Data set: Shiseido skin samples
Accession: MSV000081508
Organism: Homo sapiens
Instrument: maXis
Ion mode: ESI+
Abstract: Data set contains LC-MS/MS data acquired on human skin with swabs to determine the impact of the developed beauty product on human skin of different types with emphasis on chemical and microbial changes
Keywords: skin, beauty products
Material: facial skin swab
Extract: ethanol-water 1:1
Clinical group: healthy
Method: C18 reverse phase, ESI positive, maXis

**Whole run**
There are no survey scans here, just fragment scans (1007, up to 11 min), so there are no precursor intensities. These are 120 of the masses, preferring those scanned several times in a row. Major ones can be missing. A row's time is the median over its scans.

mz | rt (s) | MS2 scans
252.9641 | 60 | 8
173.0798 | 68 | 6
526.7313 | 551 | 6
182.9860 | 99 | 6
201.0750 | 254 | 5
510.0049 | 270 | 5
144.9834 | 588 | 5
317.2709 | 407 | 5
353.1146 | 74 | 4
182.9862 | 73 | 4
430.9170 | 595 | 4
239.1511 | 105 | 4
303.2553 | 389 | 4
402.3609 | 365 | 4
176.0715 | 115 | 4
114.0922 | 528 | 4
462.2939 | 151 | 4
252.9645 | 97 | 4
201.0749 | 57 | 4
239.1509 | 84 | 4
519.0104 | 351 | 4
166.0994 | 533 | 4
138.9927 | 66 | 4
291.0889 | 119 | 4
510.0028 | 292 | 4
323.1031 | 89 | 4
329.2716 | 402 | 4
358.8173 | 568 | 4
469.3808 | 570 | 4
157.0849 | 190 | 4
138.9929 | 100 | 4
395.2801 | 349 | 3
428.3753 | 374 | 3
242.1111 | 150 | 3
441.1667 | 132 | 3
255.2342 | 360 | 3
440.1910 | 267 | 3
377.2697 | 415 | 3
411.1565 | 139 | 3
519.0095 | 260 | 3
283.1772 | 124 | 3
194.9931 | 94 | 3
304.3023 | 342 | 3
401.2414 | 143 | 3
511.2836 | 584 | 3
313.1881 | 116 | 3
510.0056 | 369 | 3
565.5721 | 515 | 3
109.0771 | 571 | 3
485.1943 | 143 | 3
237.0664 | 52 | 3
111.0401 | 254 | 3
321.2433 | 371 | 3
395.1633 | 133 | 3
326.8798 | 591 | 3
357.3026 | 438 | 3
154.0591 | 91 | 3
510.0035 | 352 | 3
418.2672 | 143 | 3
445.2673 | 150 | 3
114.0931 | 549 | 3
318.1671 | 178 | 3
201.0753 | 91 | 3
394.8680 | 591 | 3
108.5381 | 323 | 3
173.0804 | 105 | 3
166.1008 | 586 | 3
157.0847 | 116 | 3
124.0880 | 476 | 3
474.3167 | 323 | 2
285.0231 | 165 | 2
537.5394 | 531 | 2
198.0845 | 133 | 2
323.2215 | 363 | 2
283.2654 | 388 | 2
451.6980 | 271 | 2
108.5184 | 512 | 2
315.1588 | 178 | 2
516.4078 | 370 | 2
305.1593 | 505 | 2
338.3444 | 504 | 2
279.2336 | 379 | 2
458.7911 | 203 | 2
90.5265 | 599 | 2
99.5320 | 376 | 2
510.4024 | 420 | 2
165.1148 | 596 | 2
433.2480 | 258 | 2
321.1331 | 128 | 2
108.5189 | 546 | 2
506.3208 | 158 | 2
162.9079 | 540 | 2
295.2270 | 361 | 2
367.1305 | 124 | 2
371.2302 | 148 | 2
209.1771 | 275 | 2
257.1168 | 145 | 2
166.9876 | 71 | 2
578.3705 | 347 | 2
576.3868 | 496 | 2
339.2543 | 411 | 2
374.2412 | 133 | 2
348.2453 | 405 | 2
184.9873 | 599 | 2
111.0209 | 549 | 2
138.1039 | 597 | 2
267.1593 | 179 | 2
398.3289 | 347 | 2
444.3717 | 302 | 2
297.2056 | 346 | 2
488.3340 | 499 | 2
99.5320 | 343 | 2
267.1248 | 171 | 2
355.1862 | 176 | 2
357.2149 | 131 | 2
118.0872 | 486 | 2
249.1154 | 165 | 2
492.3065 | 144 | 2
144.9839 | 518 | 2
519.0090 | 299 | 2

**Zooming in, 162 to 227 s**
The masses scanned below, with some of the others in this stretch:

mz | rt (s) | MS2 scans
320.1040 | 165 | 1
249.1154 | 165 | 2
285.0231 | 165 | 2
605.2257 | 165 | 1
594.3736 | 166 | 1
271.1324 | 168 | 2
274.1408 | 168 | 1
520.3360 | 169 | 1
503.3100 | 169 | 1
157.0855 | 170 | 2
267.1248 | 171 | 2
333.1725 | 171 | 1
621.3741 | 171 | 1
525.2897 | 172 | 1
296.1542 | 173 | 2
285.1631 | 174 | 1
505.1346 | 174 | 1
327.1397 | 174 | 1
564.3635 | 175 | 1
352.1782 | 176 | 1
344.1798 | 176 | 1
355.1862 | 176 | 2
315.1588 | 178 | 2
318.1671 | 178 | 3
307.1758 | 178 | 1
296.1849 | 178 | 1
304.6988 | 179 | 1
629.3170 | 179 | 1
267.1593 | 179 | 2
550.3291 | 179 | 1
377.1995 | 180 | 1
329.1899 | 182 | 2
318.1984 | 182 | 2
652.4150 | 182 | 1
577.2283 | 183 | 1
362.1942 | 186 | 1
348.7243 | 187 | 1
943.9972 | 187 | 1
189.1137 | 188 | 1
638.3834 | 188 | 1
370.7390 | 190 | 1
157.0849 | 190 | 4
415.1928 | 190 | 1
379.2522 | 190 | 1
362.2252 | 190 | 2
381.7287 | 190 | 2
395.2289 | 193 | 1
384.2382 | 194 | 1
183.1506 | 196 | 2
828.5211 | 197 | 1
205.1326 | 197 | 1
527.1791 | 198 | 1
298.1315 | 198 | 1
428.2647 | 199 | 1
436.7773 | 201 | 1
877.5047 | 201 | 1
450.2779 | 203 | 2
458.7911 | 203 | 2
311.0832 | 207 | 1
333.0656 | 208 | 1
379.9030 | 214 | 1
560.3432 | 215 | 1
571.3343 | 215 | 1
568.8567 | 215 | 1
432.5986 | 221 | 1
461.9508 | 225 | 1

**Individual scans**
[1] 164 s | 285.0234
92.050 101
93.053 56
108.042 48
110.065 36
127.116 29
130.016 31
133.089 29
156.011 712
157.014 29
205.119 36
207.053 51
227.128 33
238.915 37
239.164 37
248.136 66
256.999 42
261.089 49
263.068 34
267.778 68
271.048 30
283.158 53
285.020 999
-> Tentatively Sulfaclozine, Nc1ccc(S(=O)(=O)Nc2cncc(Cl)n2)cc1 (C10H9ClN4O2S, [M+H]+). Confidence 0.56. Likely class: Benzene and substituted derivatives.
Fragment ions:
- 92.050: C6H6N+ (loss of C4H4ClN3O2S)
- 130.016: C4H5ClN3+ (loss of C6H5NO2S)
- 156.011: C6H6NO2S+ (loss of C4H4ClN3)
- 285.020: C10H10ClN4O2S+ (precursor)
Chance of each structure for C10H9ClN4O2S [M+H]+:
- Sulfaclozine, Nc1ccc(S(=O)(=O)Nc2cncc(Cl)n2)cc1, p=0.56
- Sulfachloropyridazine, Nc1ccc(S(=O)(=O)Nc2ccc(Cl)nn2)cc1, p=0.25
- sulfachlorpyrazine, Nc1ccc(S(=O)(=O)Nc2cnc(Cl)cn2)cc1, p=0.03
- other, p=0.16

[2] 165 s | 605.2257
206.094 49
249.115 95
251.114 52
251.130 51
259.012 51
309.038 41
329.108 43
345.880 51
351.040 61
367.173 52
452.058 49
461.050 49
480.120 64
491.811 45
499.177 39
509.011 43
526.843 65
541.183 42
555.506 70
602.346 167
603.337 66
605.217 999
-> Tentative composition C28H38NaO13+. A better scan would help confirm this.

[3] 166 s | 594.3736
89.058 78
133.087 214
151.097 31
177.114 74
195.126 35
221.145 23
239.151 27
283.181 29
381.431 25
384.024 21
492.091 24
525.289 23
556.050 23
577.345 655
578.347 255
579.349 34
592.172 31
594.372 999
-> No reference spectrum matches. Tentative formulas, best first: C31H52N3O8+ 0.20. Mass differences fit NH3 to 577.345.

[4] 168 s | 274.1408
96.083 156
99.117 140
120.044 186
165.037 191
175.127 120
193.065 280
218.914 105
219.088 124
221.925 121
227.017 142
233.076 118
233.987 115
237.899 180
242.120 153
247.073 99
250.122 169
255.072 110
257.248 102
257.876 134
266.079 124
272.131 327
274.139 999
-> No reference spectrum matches. No formula scored well. Low-mass fragments fit 99.117 C7H15+, 96.083 C6H10N+.

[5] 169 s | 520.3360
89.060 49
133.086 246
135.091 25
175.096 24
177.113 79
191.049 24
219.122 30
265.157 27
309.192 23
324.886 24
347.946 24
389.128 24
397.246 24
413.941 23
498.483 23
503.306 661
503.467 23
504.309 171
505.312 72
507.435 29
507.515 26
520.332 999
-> Likely undecaethylene glycol, OCCOCCOCCOCCOCCOCCOCCOCCOCCOCCOCCO (C22H46O12, [M+NH4]+). Confidence 0.81. Likely class: Organooxygen compounds.
Fragment ions:
- 89.060: C4H9O2+ (piece *CCOCCO)
- 133.086: C6H13O3+ (piece *CCOCCOCCO)
- 177.113: C8H17O4+ (piece *CCOCCOCCOCCO)
- 219.122: C10H19O5+
- 265.157: C19H21O+
- 503.306: C22H47O12+ (loss of NH3)
- 520.332: C22H50NO12+ (precursor)
Chance of each structure for C22H46O12 [M+NH4]+:
- undecaethylene glycol, OCCOCCOCCOCCOCCOCCOCCOCCOCCOCCOCCO, p=0.81
- other, p=0.19

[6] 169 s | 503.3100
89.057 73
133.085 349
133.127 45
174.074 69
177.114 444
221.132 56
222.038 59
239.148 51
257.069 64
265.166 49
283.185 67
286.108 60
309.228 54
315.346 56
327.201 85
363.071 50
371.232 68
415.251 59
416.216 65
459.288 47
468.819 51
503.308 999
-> Elutes with scan 5, and together they fit one molecule, C22H46O12, as [M+NH4]+ there and [M+H]+ here. Likely undecaethylene glycol, OCCOCCOCCOCCOCCOCCOCCOCCOCCOCCOCCO (C22H46O12, [M+H]+). Confidence 0.85. Likely class: Organooxygen compounds.
Fragment ions:
- 133.085: C6H13O3+ (piece *CCOCCOCCO)
- 177.114: C8H17O4+ (piece *CCOCCOCCOCCO)
- 221.132: C17H17+
- 239.148: C10H23O6+ (piece *OCCOCCOCCOCCOCCO)
- 265.166: C12H25O6+ (piece *CCOCCOCCOCCOCCOCCO)
- 309.228: C15H33O6+ (loss of C7H14O6)
- 327.201: C14H31O8+ (piece *OCCOCCOCCOCCOCCOCCOCCO)
- 371.232: C16H35O9+ (piece *OCCOCCOCCOCCOCCOCCOCCOCCO)
- 415.251: C18H39O10+ (piece *OCCOCCOCCOCCOCCOCCOCCOCCOCCO)
- 503.308: C22H47O12+ (precursor)
Chance of each structure for C22H46O12 [M+H]+:
- undecaethylene glycol, OCCOCCOCCOCCOCCOCCOCCOCCOCCOCCOCCO, p=0.85
- other, p=0.15

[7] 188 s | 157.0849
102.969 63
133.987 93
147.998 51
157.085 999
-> Tentative composition C8H13O3+. A better scan would help confirm this.

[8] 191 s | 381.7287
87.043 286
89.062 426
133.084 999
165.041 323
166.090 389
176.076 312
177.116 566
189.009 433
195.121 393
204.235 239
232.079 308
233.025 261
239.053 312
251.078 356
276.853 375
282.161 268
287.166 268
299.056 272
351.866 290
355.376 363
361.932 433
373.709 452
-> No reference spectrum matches. No formula scored well. Low-mass fragments fit 89.062 C4H9O2+, 87.043 C4H7O2+. Often a marker: 89.062 (polyethylene glycol unit); isomers are possible.

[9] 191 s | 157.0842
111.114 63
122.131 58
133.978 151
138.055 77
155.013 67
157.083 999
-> Tentative composition C6H14NaO3+. This ion alone may not settle the call.

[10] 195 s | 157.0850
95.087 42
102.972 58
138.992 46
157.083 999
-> Likely inorganic or metal-containing ion. A better scan would help confirm this. Confidence 0.72.

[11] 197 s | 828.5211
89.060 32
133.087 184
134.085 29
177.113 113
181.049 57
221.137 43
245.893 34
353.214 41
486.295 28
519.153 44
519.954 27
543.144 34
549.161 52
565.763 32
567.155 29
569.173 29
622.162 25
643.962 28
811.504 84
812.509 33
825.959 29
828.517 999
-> Tentative composition C36H78NO19+. A better scan would help confirm this.

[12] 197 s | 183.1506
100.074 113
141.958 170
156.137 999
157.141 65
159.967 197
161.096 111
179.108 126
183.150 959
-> C10H19N2O+; most likely C10H18N2O as [M+H]+. No structure assigned. A better scan would help confirm this. Confidence 0.88.
Fragment ions:
- 156.137: C9H18NO+ (loss of HCN)
- 183.150: C10H19N2O+ (precursor)

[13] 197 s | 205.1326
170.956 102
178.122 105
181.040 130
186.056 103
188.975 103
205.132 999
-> Appears at about the same time as scan 12, and together they fit one molecule, C10H18N2O, as [M+H]+ there and [M+Na]+ here. So this ion is probably C10H18N2NaO+.

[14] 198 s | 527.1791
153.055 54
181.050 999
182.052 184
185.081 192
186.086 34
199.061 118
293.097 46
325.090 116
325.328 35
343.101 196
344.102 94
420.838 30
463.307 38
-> [M+H]+ of C24H30O13; a weak lead is COc1cc(C(=O)OCC2OC(Oc3cc(OC)c(OC)c(OC)c3)C(O)C(O)C2O)cc(OC)c1O or something close to it. Confidence 0.52. Likely class: Tannins.
Fragment ions:
- 153.055: C8H9O3+
- 181.050: C9H9O4+
- 185.081: C9H13O4+
- 199.061: C9H11O5+
- 325.090: C15H17O8+
- 343.101: C15H19O9+ (loss of C9H12O4)
Chance of each structure for C24H30O13 [M+H]+:
- COc1cc(C(=O)OCC2OC(Oc3cc(OC)c(OC)c(OC)c3)C(O)C(O)C2O)cc(OC)c1O, p=0.12
- COc1cc(OC)c(OC2OC(COC(=O)c3cc(OC)c(O)c(OC)c3)C(O)C(O)C2O)c(OC)c1 (in silico), p=0.04
- other, p=0.84

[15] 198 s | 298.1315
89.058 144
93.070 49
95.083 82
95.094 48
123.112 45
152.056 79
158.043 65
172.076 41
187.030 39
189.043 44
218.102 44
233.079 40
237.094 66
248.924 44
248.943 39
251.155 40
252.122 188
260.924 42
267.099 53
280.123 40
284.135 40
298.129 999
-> Tentative composition C14H20NO6+. A better scan would help confirm this. Confidence 0.77.
Fragment ions:
- 89.058: C4H9O2+
- 93.070: C7H9+
- 152.056: C4H10NO5+ (loss of C10H10O)
- 158.043: C6H8NO4+ (loss of C8H12O2)
- 172.076: C11H10NO+
- 218.102: C9H16NO5+ (loss of C5H4O)
- 233.079: C13H13O4+
- 252.122: C13H18NO4+ (loss of CH2O2)
- 298.129: C14H20NO6+ (precursor)

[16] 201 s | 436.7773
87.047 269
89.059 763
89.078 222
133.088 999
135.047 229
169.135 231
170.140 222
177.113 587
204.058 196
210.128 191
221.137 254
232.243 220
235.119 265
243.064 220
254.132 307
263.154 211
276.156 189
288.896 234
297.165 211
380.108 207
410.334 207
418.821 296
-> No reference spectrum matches. No formula scored well. Low-mass fragments fit 89.059 C4H9O2+. Often a marker: 89.059 (polyethylene glycol unit); isomers are possible.

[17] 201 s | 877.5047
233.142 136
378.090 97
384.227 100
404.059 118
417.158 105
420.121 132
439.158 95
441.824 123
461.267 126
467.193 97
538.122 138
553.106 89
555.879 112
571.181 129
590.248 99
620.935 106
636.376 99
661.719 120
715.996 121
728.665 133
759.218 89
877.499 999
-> Tentative composition C38H78NaO20+. This ion alone may not settle the call.

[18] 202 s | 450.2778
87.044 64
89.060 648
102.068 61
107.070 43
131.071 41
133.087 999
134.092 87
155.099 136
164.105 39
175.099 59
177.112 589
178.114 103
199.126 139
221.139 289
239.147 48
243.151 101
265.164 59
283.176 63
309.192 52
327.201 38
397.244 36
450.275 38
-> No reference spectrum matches. No formula scored well. Low-mass fragments fit 89.060 C4H9O2+, 87.044 C4H7O2+. Often a marker: 89.060 (polyethylene glycol unit); isomers are possible.

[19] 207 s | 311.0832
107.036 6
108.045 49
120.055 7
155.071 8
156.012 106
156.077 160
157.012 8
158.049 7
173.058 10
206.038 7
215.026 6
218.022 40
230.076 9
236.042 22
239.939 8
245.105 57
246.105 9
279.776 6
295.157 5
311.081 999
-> [M+H]+, C12H14N4O4S, COc1cc(NS(=O)(=O)c2ccc(N)cc2)nc(OC)n1, Sulfadimethoxine [level 2]. (Benzenoids / Benzene and substituted derivatives).
Fragment ions:
- 108.045: C6H6NO+
- 156.012: C6H6NO2S+ (piece *S(=O)(=O)c1ccc(N)cc1)
- 156.077: C6H10N3O2+ (piece *Nc1cc(OC)nc(OC)n1)
- 245.105: C12H13N4O2+ (loss of H2O2S)
- 311.081: C12H15N4O4S+ (precursor)

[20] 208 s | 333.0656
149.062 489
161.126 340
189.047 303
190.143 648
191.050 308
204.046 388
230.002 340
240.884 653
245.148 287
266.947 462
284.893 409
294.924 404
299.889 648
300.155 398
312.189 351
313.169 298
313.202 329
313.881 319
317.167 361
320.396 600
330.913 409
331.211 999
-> Elutes with scan 19, and the two masses fit one molecule, C12H14N4O4S, as [M+H]+ there and [M+Na]+ here. The ion is then C12H14N4NaO4S+.

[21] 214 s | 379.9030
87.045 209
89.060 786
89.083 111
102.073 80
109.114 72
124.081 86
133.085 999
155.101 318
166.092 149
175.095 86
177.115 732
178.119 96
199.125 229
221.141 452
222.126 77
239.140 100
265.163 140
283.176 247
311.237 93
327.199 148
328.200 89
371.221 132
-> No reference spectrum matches. No formula scored well. Low-mass fragments fit 89.060 C4H9O2+, 87.045 C4H7O2+. Often a marker: 89.060 (polyethylene glycol unit); isomers are possible.

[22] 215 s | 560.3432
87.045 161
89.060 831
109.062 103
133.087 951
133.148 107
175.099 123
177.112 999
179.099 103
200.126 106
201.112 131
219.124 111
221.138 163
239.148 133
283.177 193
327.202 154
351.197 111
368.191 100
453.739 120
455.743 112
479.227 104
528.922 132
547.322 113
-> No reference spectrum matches. Tentative formulas, best first: C28H50NO10+ 0.17. Low-mass fragments fit 89.060 C4H9O2+, 87.045 C4H7O2+. Often a marker: 89.060 (polyethylene glycol unit); isomers are possible.

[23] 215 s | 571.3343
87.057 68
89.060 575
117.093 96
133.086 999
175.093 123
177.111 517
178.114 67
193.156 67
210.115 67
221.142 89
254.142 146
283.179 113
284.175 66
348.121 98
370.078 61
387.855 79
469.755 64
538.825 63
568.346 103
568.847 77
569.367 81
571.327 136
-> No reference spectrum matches. No formula scored well. Low-mass fragments fit 89.060 C4H9O2+, 87.057 C3H7N2O+. Often a marker: 89.060 (polyethylene glycol unit); isomers are possible.

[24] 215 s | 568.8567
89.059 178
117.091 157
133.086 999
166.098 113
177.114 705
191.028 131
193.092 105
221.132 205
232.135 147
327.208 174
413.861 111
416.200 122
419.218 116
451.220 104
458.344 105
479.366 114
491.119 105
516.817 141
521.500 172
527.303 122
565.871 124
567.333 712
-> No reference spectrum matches. No formula scored well. Low-mass fragments fit 89.059 C4H9O2+. Often a marker: 89.059 (polyethylene glycol unit); isomers are possible.

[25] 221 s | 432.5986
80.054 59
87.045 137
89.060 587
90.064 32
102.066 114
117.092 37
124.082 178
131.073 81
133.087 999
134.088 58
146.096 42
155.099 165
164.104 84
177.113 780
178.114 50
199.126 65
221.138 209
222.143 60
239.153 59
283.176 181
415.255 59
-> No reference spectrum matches. No formula scored well. Low-mass fragments fit 89.060 C4H9O2+, 87.045 C4H7O2+. Often a marker: 89.060 (polyethylene glycol unit); isomers are possible.

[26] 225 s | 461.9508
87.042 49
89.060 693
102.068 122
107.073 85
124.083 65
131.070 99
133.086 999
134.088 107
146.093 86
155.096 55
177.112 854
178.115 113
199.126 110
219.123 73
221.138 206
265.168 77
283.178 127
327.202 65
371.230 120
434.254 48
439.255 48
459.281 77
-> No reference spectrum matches. Tentative formulas, best first: C13H18BrKN3O4S2+ 0.36. Low-mass fragments fit 89.060 C4H9O2+. Often a marker: 89.060 (polyethylene glycol unit); isomers are possible.

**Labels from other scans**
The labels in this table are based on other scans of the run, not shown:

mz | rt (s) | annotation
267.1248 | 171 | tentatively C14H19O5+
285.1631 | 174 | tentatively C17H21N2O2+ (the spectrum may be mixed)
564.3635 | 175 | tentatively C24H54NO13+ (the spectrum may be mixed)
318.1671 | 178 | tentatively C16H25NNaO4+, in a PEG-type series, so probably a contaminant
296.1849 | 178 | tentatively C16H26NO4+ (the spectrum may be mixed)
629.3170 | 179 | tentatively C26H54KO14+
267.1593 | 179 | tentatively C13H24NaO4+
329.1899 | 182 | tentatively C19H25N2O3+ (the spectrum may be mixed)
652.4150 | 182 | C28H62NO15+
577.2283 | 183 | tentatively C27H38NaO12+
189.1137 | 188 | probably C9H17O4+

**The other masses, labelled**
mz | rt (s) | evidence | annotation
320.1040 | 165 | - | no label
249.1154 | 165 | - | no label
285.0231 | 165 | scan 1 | tentatively Sulfaclozine, C10H9ClN4O2S [M+H]+, often an added standard
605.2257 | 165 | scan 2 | tentatively C28H38NaO13+
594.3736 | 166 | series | probably a PEG-type polymer or detergent, one of a series with steps of C2H4O
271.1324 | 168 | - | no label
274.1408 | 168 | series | probably a PEG-type polymer or detergent, one of a series with steps of C2H4O
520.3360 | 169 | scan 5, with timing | probably [M+NH4]+ of the molecule that gives 503.3100 (likely undecaethylene glycol), usually a lab contaminant
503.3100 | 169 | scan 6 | likely undecaethylene glycol, C22H46O12 [M+H]+, usually a lab contaminant
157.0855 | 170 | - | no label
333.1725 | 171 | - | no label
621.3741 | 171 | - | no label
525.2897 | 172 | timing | probably [M+Na]+ of the molecule that gives 503.3100 (likely undecaethylene glycol), usually a lab contaminant
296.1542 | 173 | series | probably a PEG-type polymer or detergent, one of a series with steps of C2H4O
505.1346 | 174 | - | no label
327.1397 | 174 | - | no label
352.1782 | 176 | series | probably a PEG-type polymer or detergent, one of a series with steps of C2H4O
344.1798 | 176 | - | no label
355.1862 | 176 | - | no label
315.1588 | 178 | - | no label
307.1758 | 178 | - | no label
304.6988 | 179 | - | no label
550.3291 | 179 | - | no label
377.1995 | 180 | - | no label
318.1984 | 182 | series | probably a PEG-type polymer or detergent, one of a series with steps of C2H4O
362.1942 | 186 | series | probably a PEG-type polymer or detergent, one of a series with steps of C2H4O
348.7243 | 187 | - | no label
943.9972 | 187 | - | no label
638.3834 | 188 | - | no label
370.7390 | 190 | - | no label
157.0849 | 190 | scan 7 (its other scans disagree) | tentatively C8H13O3+
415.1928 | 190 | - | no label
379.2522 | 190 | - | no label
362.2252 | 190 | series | probably a PEG-type polymer or detergent, one of a series with steps of C2H4O
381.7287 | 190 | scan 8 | no label
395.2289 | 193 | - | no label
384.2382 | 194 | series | probably a PEG-type polymer or detergent, one of a series with steps of C2H4O
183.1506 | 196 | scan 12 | probably C10H18N2O [M+H]+
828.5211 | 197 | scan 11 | tentatively C36H78NO19+
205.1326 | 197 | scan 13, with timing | probably [M+Na]+ of the molecule that gives 183.1506 (C10H18N2O)
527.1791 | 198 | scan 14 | tentatively COc1cc(C(=O)OCC2OC(Oc3cc(OC)c(OC)c(OC)c3)C(O)C(O)C2O)cc(OC)c1O or an isomer, C24H30O13 [M+H]+
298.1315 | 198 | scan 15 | tentatively C14H20NO6+
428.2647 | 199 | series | probably a PEG-type polymer or detergent, one of a series with steps of C2H4O
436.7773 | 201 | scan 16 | no label
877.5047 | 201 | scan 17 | tentatively C38H78NaO20+
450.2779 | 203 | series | probably a PEG-type polymer or detergent, one of a series with steps of C2H4O
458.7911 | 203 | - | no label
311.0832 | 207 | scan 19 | putatively Sulfadimethoxine, C12H14N4O4S [M+H]+, often an added standard
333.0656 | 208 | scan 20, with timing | probably [M+Na]+ of the molecule that gives 311.0832 (putatively Sulfadimethoxine), often an added standard
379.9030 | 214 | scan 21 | no label
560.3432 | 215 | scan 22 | no label
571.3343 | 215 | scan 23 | no label
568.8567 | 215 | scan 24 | no label
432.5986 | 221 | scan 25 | no label
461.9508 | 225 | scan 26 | no label

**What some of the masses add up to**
- At 169 s, 3 masses probably come from one molecule, likely undecaethylene glycol (C22H46O12), usually a lab contaminant: 503.3100 [M+H]+, 525.2897 [M+Na]+ and 520.3360 [M+NH4]+.
- At 196 s, 2 masses probably come from one molecule, C10H18N2O: 183.1506 [M+H]+ and 205.1326 [M+Na]+.
- At 207 s, 2 masses probably come from one molecule, putatively Sulfadimethoxine (C12H14N4O4S), often an added standard: 311.0832 [M+H]+ and 333.0656 [M+Na]+.